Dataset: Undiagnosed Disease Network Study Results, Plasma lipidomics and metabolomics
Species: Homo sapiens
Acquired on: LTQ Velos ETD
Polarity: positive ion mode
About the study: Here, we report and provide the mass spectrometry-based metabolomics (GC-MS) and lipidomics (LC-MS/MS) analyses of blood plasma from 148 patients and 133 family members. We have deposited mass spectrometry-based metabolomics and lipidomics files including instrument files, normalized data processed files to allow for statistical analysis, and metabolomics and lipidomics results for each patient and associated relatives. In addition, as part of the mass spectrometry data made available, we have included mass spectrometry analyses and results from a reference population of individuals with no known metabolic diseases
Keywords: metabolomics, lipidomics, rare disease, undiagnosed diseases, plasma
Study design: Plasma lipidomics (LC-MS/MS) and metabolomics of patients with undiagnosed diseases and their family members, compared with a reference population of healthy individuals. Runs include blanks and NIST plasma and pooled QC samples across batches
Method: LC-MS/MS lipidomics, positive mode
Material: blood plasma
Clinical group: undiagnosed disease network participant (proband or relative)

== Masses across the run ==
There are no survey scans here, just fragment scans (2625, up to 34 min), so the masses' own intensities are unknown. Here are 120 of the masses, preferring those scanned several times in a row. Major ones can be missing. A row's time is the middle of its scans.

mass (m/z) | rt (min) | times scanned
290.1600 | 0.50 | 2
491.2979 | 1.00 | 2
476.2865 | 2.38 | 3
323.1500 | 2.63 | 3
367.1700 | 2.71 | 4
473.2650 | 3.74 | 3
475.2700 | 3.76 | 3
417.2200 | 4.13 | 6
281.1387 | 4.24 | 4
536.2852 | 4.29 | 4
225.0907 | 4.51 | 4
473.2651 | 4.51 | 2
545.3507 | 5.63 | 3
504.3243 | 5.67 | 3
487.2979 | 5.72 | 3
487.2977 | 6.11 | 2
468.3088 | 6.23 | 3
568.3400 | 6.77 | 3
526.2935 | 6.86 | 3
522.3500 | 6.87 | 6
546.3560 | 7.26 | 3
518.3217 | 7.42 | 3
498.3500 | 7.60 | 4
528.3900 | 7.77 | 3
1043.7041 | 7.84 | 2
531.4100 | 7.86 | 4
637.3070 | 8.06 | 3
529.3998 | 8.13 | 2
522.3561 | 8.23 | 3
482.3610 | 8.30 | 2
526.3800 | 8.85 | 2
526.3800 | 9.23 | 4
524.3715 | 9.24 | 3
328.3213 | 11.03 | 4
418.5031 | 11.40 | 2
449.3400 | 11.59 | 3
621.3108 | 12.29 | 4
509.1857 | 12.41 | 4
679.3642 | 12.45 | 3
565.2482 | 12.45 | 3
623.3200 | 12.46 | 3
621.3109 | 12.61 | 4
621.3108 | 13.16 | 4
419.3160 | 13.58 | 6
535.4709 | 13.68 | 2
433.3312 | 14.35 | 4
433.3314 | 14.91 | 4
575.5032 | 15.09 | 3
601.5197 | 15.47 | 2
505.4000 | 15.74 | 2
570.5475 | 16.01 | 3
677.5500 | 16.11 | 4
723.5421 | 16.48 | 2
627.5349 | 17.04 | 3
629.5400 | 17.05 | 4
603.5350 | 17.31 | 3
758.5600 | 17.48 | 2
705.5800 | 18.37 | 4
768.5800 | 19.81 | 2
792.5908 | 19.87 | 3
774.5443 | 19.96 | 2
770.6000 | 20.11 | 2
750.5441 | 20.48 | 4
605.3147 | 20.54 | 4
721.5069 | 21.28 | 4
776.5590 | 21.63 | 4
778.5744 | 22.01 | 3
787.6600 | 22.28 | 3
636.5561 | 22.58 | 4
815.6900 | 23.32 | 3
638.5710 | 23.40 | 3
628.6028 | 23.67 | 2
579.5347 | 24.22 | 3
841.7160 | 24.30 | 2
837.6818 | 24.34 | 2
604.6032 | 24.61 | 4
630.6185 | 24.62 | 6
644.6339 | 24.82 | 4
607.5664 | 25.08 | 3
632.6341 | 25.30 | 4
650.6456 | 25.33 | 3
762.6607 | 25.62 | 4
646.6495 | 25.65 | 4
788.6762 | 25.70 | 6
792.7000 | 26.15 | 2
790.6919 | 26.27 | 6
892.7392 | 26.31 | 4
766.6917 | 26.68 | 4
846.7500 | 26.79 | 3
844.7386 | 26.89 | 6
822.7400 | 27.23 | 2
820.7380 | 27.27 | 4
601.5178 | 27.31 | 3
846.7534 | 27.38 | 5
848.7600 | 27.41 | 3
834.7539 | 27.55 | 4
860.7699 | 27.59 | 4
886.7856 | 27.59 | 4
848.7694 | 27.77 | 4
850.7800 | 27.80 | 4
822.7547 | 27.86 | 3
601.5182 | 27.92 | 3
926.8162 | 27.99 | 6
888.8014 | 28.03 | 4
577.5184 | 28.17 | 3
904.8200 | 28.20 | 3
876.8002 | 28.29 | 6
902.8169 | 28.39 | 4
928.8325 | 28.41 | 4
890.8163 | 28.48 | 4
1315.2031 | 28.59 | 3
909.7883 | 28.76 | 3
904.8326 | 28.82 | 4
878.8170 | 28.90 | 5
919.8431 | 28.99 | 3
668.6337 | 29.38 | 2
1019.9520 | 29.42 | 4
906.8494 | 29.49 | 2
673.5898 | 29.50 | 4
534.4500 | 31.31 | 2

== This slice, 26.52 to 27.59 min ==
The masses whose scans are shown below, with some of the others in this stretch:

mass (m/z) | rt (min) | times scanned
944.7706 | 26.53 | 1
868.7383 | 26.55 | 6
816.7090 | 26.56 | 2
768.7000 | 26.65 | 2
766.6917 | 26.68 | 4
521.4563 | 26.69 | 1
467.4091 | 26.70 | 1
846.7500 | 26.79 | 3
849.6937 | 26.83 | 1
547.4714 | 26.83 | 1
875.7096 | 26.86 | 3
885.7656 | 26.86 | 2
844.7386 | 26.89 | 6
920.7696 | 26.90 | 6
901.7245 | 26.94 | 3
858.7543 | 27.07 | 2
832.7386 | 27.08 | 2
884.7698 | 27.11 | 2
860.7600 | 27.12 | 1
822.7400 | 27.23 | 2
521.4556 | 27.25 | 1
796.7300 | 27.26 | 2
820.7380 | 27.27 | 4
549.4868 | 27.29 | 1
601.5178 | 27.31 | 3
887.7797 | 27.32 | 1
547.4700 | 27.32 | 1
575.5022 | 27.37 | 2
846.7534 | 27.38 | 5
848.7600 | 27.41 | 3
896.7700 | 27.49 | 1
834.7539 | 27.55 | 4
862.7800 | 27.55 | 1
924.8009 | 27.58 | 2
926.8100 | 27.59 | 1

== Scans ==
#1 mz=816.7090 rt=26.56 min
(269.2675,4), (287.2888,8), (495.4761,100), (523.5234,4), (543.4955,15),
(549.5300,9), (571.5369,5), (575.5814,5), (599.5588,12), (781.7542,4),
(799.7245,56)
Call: Ion formula probably C51H94NO6+.
Assigned peaks: 495.4761 = C32H63O3+ | 523.5234 = C38H67+ | 599.5588 = C37H75O5+

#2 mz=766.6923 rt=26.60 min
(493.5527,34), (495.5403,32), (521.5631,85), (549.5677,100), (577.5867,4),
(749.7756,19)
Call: Ion formula probably C47H92NO6+. A better scan would help confirm this.

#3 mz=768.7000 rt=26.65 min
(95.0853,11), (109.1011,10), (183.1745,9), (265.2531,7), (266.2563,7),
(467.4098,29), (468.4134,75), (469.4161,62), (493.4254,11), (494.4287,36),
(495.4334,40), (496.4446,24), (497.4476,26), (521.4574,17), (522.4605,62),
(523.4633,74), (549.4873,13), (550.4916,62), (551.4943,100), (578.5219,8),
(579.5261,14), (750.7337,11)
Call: Ion formula probably C47H92NO6+. The selected precursor is its M+2 isotope peak.

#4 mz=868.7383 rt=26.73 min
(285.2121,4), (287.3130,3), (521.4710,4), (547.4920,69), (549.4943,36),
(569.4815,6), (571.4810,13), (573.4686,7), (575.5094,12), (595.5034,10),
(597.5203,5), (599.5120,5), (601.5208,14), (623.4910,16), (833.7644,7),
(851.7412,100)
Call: The ion is C55H98NO6+. A better scan would help confirm this.

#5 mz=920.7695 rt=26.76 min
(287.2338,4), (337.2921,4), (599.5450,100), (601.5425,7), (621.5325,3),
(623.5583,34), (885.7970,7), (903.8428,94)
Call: Ion formula probably C59H102NO6+.

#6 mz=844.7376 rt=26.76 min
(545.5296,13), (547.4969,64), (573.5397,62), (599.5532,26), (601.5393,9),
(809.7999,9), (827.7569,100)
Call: The ion is C53H98NO6+. A better scan would help confirm this.

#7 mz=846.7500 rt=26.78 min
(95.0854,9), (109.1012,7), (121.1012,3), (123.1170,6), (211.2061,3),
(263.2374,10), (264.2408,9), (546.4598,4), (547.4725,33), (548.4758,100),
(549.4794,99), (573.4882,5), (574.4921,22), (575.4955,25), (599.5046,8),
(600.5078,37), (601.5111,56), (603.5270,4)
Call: Ion formula probably C53H100NO6+. A better scan would help confirm this.

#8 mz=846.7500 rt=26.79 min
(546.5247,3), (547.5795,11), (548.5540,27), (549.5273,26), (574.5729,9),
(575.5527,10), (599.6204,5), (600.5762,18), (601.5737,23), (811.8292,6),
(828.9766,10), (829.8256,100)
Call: Ion formula probably C53H100NO6+. A better scan would help confirm this.

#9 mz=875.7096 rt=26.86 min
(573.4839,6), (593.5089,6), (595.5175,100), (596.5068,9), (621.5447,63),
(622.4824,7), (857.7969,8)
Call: The ion is C55H96NaO6+. A better scan would help confirm this.

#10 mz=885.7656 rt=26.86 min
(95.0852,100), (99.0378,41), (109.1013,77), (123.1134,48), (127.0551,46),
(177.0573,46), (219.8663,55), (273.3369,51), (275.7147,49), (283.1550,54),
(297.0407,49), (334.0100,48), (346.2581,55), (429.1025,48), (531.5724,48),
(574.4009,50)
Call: Ion formula probably C55H101N2O6+. Another ion of the same compound would help confirm this.

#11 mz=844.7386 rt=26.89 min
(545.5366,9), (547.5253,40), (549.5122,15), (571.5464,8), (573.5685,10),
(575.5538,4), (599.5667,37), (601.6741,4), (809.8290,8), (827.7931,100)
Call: The ion is C53H98NO6+. A better scan would help confirm this.

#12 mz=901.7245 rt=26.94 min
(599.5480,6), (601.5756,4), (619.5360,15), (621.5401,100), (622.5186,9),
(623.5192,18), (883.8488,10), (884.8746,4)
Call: The ion is C57H98NaO6+. A better scan would help confirm this.

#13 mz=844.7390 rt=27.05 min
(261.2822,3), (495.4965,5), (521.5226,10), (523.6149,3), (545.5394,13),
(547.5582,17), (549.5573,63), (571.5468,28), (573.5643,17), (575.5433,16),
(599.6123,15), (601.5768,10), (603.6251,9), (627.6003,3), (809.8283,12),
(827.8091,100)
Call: Ion formula probably C53H98NO6+.

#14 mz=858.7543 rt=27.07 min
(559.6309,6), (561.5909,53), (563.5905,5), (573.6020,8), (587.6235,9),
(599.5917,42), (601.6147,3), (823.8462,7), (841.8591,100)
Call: Ion formula probably C54H100NO6+. A better scan would help confirm this. Some main peaks are unassigned, so the spectrum may be mixed.

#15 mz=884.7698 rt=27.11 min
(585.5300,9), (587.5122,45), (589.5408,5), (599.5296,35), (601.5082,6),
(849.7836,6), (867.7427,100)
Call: The ion is C56H102NO6+. (p = 0.96). Likely class: Glycerolipids.
Assigned peaks: 589.5408 = C35H73O6+ | 599.5296 = C39H69NO3+• | 867.7427 = C56H99O6+ (NH3 lost)

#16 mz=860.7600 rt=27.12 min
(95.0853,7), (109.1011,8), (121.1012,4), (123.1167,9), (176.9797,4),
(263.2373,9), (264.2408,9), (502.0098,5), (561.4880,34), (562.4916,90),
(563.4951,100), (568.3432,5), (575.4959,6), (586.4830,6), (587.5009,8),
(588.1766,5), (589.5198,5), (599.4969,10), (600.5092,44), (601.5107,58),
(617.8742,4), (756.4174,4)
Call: Ion formula probably C54H100NO6+. The selected precursor is its M+2 isotope peak.

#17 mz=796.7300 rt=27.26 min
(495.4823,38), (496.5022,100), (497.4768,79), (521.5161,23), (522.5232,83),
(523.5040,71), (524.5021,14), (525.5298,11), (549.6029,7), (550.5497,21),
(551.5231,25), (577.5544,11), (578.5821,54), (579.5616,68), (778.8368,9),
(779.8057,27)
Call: Ion formula probably C49H96NO6+. The selected precursor is its M+2 isotope peak.

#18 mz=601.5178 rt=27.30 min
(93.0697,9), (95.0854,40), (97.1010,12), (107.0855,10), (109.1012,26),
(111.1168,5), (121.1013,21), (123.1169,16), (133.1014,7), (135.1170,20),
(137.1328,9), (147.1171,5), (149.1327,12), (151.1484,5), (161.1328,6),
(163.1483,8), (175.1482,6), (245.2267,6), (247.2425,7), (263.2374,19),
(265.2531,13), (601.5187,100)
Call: Likely formula C39H70O5 ([M+H-H2O]+, ion C39H69O4+). (p = 0.85).
Assigned peaks: 93.0697 = C7H9+ | 95.0854 = C7H11+ | 97.1010 = C7H13+ | 107.0855 = C8H11+ | 109.1012 = C8H13+ | 111.1168 = C8H15+ | 121.1013 = C9H13+ | 123.1169 = C9H15+ | 133.1014 = C10H13+ | 135.1170 = C10H15+ | 137.1328 = C10H17+ | 147.1171 = C11H15+ | 149.1327 = C11H17+ | 151.1484 = C11H19+ | 161.1328 = C12H17+ | 163.1483 = C12H19+ | 175.1482 = C13H19+ | 245.2267 = C18H29+ | 247.2425 = C18H31+ | 263.2374 = C18H31O+ | 265.2531 = C18H33O+ | 601.5187 = precursor

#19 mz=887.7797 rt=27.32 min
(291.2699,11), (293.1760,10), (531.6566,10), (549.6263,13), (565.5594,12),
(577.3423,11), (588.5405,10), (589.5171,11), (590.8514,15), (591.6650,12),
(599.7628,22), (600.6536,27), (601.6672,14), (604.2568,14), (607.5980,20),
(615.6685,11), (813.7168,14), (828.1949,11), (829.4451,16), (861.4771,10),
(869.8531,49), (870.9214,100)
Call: Ion formula probably C55H103N2O6+. Another ion of the same compound would help confirm this.

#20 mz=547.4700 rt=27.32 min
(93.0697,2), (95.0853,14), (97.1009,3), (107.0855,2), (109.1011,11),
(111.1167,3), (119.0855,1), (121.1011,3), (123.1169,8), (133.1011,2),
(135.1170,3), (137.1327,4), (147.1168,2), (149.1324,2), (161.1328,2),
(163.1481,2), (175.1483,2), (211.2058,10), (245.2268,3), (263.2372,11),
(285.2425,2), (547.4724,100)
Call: Likely formula C35H64O5 ([M+H-H2O]+, ion C35H63O4+). (p = 0.88). Likely class: Glycerolipids.
Assigned peaks: 93.0697 = C7H9+ | 95.0853 = C7H11+ | 97.1009 = C7H13+ | 107.0855 = C8H11+ | 109.1011 = C8H13+ | 111.1167 = C8H15+ | 119.0855 = C9H11+ | 121.1011 = C9H13+ | 123.1169 = C9H15+ | 133.1011 = C10H13+ | 135.1170 = C10H15+ | 137.1327 = C10H17+ | 147.1168 = C11H15+ | 149.1324 = C11H17+ | 161.1328 = C12H17+ | 163.1481 = C12H19+ | 175.1483 = C13H19+ | 211.2058 = C14H27O+ | 245.2268 = C18H29+ | 263.2372 = C18H31O+ | 285.2425 = C17H33O3+ | 547.4724 = precursor

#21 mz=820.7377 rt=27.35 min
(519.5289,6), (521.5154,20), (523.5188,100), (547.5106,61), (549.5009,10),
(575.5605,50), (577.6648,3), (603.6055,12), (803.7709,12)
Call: The ion is C51H98NO6+. A better scan would help confirm this.

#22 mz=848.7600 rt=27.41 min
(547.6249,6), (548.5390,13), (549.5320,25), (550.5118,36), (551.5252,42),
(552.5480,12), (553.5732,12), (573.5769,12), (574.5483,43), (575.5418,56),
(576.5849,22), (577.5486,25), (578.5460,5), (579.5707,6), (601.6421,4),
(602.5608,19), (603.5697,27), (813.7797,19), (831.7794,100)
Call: The ion is C53H100NO6+. The selected precursor is its M+2 isotope peak.

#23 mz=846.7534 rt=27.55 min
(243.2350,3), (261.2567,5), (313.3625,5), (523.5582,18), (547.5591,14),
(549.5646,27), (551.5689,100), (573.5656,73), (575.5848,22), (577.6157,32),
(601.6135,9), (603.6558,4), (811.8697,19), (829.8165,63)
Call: The ion is C53H100NO6+. A better scan would help confirm this.

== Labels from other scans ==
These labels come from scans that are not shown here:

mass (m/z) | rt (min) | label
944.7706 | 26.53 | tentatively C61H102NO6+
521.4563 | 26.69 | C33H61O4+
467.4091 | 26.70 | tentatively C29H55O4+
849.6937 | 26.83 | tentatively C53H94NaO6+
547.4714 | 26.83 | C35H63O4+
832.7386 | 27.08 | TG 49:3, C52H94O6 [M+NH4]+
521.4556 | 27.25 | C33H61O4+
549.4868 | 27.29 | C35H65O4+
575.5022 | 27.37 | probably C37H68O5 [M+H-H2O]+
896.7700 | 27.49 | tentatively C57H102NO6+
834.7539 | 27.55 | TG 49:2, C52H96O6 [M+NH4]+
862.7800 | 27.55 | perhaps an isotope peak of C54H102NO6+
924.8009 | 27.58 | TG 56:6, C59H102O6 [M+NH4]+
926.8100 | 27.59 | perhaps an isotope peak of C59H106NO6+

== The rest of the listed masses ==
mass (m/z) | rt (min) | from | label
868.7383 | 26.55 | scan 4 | probably C55H98NO6+
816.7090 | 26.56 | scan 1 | tentatively C51H94NO6+
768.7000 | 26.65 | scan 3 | perhaps an isotope peak of C47H92NO6+
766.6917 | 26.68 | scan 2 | tentatively C47H92NO6+
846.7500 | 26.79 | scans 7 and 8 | tentatively C53H100NO6+
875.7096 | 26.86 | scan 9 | probably C55H96NaO6+
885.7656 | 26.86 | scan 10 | tentatively C55H101N2O6+
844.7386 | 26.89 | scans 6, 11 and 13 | probably C53H98NO6+
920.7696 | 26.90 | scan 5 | tentatively C59H102NO6+
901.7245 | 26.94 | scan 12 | probably C57H98NaO6+
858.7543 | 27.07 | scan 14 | tentatively C54H100NO6+ (the spectrum may be mixed)
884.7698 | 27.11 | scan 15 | C56H102NO6+
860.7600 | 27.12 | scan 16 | perhaps an isotope peak of C54H100NO6+
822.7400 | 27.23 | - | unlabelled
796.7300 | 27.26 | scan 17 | perhaps an isotope peak of C49H96NO6+
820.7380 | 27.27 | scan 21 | probably C51H98NO6+
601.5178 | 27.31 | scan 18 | probably C39H70O5 [M+H-H2O]+
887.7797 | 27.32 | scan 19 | tentatively C55H103N2O6+
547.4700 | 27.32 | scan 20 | probably C35H64O5 [M+H-H2O]+
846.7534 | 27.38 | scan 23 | probably C53H100NO6+
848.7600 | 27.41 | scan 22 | perhaps an isotope peak of C53H100NO6+